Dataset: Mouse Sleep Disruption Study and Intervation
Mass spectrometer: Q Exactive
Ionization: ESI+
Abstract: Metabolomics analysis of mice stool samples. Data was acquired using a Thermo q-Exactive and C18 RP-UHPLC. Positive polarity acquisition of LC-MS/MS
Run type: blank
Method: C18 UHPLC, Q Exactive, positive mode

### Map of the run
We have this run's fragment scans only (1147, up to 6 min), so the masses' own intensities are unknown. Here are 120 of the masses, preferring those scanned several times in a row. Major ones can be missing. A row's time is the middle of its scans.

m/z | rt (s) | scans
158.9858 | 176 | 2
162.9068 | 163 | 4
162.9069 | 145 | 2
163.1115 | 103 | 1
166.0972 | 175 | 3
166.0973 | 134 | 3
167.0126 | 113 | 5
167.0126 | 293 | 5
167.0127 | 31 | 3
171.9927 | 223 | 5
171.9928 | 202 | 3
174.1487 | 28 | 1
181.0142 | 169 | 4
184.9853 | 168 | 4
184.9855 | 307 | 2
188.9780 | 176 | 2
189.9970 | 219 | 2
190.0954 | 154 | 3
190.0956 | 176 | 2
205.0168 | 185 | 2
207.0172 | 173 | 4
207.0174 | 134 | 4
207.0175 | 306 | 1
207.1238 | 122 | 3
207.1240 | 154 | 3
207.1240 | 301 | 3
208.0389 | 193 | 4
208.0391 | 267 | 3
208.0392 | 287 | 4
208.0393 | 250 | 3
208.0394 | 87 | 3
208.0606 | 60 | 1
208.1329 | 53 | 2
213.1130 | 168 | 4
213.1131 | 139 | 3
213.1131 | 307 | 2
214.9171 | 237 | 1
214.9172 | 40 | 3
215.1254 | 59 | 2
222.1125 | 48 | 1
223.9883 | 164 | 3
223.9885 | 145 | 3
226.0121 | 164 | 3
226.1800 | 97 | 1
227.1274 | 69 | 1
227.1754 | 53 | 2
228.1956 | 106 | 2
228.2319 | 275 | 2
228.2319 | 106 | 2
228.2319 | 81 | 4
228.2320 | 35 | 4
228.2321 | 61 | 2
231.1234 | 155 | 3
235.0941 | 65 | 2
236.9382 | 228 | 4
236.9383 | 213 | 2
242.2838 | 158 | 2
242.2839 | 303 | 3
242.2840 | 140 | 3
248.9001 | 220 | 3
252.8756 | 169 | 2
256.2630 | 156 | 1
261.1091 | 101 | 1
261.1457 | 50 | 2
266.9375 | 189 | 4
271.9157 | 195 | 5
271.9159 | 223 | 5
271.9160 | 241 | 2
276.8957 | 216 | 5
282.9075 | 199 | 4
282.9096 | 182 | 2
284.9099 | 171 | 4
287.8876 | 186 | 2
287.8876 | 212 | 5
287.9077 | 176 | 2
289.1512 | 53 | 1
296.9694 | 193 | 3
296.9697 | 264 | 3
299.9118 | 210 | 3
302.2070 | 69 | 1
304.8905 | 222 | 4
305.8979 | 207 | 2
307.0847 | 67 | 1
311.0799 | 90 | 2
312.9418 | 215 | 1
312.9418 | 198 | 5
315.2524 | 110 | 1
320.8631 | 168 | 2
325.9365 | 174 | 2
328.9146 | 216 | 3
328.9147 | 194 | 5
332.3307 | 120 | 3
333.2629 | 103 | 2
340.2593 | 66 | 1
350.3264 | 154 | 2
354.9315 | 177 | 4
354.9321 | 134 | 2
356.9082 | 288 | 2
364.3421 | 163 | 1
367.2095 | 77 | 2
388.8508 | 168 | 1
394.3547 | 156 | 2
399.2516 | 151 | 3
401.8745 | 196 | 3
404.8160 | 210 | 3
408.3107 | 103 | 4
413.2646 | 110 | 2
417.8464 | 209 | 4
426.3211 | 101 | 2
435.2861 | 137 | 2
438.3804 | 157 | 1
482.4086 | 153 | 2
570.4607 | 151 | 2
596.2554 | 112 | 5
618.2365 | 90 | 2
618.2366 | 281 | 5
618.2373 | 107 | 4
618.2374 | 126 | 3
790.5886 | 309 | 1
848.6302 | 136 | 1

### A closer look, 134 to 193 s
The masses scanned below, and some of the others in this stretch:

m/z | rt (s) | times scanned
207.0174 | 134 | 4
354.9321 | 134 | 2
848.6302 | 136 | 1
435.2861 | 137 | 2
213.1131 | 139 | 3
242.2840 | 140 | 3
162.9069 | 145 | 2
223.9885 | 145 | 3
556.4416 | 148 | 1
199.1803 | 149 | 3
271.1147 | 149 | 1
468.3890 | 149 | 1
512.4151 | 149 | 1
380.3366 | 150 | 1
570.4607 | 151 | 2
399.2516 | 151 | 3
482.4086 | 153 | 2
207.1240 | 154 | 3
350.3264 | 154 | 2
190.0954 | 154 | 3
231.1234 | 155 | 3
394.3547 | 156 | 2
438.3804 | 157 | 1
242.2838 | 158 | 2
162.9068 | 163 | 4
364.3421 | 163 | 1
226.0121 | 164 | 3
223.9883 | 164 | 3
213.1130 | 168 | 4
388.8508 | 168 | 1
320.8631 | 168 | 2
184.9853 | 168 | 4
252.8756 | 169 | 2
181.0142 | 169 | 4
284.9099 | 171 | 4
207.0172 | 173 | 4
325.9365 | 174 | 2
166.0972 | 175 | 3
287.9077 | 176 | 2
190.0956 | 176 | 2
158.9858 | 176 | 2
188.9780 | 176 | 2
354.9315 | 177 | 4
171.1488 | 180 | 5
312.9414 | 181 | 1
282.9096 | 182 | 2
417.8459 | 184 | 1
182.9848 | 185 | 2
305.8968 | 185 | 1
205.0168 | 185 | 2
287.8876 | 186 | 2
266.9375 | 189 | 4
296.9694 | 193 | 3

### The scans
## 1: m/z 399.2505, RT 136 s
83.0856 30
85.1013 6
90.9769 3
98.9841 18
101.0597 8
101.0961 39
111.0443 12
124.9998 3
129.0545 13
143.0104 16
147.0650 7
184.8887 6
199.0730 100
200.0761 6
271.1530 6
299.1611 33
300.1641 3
Formula C18H39O7P, ion [M+H]+. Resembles Tri(butoxyethyl)phosphate (CCCCOCCOP(=O)(OCCOCCCC)OCCOCCCC) but not peak for peak; possibly an isomer. Compound class: Organic acids and derivatives / Organic phosphoric acids and derivatives.
Annotated peaks:
- 83.0856 C6H11+
- 98.9841 H4O4P+
- 101.0961 C6H13O+
- 124.9998 C2H6O4P+
- 143.0104 C2H8O5P+
- 199.0730 C6H16O5P+
- 299.1611 C12H28O6P+ loss of C6H12O

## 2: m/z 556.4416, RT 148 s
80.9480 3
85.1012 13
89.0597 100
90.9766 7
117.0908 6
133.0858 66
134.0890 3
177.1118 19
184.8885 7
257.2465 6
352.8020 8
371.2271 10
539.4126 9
Tentatively Octaethylene glycol monododecyl ether, CCCCCCCCCCCCOCCOCCOCCOCCOCCOCCOCCOCCO or a related isomer (C28H58O9, [M+NH4]+). Class: Organooxygen compounds.
Annotated peaks:
- 85.1012 C6H13+
- 89.0597 C4H9O2+
- 117.0908 C6H13O2+
- 133.0858 C6H13O3+
- 177.1118 C8H17O4+
- 257.2465 C16H33O2+
- 371.2271 C16H35O9+ loss of C12H27N

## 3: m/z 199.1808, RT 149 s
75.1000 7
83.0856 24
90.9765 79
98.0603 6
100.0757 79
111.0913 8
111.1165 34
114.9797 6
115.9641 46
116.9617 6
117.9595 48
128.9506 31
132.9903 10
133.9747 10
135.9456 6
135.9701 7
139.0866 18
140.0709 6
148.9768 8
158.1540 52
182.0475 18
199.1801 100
Best ion formula, uncertain: C11H23N2O+. This spectrum alone may not be enough to confirm it.

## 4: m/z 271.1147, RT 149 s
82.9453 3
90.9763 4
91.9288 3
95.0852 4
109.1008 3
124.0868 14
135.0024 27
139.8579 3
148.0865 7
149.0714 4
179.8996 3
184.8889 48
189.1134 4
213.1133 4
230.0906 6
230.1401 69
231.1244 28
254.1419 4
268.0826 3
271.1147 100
No confident formula. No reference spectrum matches.

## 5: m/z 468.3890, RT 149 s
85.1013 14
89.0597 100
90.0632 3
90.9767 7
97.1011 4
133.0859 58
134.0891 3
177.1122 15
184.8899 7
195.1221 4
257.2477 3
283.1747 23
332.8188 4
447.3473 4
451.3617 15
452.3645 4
C24H54NO7+; most likely C24H50O7 as [M+NH4]+. No structure assigned. Class: Organooxygen compounds.
Possible structures for C24H50O7 [M+NH4]+ (probability):
- Hexaethylene glycol monododecyl ether, CCCCCCCCCCCCOCCOCCOCCOCCOCCOCCO: 0.38
- CCCCCCCCCCC(C)OCCOCCOCCOCCOCCOCCO (in silico): 0.05
- none of these: 0.57
Annotated peaks:
- 85.1013 C6H13+
- 195.1221 C8H19O5+
- 283.1747 C12H27O7+ loss of C12H27N
- 451.3617 C24H51O7+ loss of NH3

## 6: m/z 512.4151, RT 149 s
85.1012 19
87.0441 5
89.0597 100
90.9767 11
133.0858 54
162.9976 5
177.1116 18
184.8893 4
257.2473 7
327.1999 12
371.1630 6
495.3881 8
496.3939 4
Tentatively Dodecylheptaglycol, CCCCCCCCCCCCOCCOCCOCCOCCOCCOCCOCCO or a related isomer (C26H54O8, [M+NH4]+). Class: Organooxygen compounds.
Annotated peaks:
- 85.1012 C6H13+
- 87.0441 C4H7O2+
- 89.0597 C4H9O2+
- 133.0858 C6H13O3+
- 177.1116 C8H17O4+
- 257.2473 C16H33O2+
- 327.1999 C14H31O8+ loss of C12H27N
- 495.3881 C26H55O8+ loss of NH3

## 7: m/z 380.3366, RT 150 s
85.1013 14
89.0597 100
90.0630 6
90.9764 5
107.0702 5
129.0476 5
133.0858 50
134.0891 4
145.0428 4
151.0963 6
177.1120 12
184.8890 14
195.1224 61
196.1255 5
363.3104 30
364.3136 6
[M+NH4]+ of C20H42O5; probably 3,6,9,12-Tetraoxatetracosan-1-ol, CCCCCCCCCCCCOCCOCCOCCOCCO or a near isomer. Class: Organooxygen compounds.
Annotated peaks:
- 85.1013 C6H13+
- 107.0702 C4H11O3+
- 151.0963 C6H15O4+
- 195.1224 C8H19O5+ loss of C12H27N
- 363.3104 C20H43O5+ loss of NH3

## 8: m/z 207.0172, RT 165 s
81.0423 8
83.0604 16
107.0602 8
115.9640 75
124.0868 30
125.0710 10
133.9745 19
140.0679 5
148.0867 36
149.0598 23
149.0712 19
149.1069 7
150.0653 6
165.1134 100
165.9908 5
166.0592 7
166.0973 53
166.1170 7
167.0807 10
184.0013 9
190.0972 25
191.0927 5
No confident formula. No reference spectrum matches.

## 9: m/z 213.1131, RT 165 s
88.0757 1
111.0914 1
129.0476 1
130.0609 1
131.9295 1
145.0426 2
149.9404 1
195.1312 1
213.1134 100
Likely inorganic or metal-containing ion. This scan alone may not settle the call.

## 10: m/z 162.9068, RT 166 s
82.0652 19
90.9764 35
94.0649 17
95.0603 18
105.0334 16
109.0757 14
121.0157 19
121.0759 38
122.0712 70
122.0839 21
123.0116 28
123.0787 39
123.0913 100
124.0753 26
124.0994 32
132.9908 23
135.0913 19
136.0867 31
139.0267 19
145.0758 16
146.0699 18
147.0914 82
No confident formula. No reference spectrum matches.

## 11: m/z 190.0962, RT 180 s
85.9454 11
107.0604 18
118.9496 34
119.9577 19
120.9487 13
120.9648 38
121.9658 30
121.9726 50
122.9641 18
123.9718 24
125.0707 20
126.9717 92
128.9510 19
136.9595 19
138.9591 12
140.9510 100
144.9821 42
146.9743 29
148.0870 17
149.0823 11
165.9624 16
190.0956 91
No confident formula. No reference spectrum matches.

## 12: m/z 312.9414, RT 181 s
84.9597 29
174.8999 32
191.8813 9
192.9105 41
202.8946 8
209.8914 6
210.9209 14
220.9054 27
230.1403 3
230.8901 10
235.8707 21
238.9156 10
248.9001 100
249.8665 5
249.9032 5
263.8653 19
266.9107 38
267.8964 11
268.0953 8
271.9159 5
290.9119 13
Likely inorganic or metal-containing ion.

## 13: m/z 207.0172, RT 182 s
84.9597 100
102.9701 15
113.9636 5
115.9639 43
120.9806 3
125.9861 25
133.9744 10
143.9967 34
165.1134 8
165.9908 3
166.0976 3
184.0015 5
Likely inorganic or metal-containing ion.

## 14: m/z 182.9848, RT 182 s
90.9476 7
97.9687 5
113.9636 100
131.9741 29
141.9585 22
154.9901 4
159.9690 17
Likely inorganic or metal-containing ion.

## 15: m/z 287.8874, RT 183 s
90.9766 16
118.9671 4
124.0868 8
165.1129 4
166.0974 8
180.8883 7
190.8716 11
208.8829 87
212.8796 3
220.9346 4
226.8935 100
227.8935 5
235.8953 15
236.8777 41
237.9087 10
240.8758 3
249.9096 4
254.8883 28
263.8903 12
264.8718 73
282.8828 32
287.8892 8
Likely inorganic or metal-containing ion.

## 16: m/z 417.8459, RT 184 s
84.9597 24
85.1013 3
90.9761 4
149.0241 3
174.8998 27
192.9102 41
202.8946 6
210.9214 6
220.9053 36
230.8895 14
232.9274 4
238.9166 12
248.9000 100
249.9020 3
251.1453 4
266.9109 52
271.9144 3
Likely inorganic or metal-containing ion.

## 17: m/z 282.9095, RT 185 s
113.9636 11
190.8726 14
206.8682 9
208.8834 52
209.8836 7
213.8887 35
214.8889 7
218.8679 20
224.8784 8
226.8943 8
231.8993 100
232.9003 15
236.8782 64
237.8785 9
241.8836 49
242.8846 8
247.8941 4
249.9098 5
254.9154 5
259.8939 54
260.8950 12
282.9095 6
Likely inorganic or metal-containing ion.

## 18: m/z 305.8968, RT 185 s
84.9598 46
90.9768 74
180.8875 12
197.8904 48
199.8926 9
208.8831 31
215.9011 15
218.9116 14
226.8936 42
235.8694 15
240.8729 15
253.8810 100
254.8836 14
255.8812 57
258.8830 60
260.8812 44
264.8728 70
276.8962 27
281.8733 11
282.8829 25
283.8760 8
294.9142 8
Likely inorganic or metal-containing ion.

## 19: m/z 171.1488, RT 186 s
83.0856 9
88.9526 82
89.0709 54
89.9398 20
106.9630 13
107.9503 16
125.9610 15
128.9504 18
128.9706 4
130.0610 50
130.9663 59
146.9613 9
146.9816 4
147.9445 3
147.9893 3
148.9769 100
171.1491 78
Composition C9H19N2O+; not identified further. This scan alone may not settle the call. Some main peaks are unassigned, so the spectrum may be mixed.

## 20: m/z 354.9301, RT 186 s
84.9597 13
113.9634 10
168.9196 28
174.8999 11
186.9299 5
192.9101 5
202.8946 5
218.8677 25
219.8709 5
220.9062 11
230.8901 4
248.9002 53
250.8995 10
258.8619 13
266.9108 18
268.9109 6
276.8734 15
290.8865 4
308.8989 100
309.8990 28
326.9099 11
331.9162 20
Likely inorganic or metal-containing ion.

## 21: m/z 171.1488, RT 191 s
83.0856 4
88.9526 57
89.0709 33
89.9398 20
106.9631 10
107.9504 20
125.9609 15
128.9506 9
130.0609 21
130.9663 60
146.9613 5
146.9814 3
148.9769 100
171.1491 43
Composition C9H19N2O+; not identified further. This scan alone may not settle the call. Some main peaks are unassigned, so the spectrum may be mixed.

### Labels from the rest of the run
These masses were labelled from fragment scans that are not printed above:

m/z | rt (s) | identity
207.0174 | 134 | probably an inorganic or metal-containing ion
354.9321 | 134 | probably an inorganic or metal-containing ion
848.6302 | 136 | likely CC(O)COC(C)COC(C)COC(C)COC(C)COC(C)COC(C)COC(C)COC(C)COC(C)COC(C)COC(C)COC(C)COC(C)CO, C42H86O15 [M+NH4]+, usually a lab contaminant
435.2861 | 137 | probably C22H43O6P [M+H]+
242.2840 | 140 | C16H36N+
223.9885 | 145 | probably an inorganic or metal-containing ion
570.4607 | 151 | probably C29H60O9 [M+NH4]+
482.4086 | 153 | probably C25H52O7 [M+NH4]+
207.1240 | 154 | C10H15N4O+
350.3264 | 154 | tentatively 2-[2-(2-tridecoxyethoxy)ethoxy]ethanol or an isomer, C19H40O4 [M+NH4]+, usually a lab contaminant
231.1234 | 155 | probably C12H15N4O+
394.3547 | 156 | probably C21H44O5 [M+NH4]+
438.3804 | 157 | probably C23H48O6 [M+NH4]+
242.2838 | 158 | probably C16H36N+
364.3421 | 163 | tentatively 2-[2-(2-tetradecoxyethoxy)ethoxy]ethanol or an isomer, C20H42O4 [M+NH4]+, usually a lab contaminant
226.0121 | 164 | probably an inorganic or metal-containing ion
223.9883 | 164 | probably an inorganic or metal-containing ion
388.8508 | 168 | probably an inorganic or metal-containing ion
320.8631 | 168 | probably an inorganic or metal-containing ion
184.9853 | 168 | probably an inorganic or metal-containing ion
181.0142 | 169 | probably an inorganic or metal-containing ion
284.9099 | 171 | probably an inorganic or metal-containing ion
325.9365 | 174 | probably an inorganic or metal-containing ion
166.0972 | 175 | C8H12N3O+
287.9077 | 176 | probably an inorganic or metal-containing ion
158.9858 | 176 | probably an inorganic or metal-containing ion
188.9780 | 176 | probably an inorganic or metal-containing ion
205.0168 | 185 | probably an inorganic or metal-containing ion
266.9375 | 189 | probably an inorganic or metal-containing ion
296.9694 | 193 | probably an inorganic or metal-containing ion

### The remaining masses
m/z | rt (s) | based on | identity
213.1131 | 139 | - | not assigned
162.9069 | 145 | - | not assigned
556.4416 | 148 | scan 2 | tentatively Octaethylene glycol monododecyl ether or an isomer, C28H58O9 [M+NH4]+, usually a lab contaminant
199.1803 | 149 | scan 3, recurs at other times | tentatively C11H23N2O+ (perhaps background, or a peak's tail)
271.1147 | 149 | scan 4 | not assigned
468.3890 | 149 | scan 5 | probably C24H50O7 [M+NH4]+, in a PEG-type series, so probably a contaminant
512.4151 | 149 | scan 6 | tentatively Dodecylheptaglycol or an isomer, C26H54O8 [M+NH4]+, usually a lab contaminant
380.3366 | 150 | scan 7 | likely 3,6,9,12-Tetraoxatetracosan-1-ol or an isomer, C20H42O5 [M+NH4]+, usually a lab contaminant
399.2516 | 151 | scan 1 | tentatively Tri(butoxyethyl)phosphate or an isomer, C18H39O7P [M+H]+, usually a lab contaminant
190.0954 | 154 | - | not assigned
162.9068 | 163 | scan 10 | not assigned
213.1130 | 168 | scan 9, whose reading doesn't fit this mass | not assigned
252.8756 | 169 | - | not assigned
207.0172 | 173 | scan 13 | probably an inorganic or metal-containing ion
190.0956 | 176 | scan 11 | not assigned
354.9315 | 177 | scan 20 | probably an inorganic or metal-containing ion
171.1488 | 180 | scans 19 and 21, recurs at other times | probably C9H19N2O+ (the spectrum may be mixed) (perhaps background, or a peak's tail)
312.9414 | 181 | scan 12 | probably an inorganic or metal-containing ion
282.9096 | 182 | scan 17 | probably an inorganic or metal-containing ion
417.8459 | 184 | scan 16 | probably an inorganic or metal-containing ion
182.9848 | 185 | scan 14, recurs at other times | probably an inorganic or metal-containing ion (perhaps background, or a peak's tail)
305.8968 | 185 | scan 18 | probably an inorganic or metal-containing ion
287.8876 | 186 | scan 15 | probably an inorganic or metal-containing ion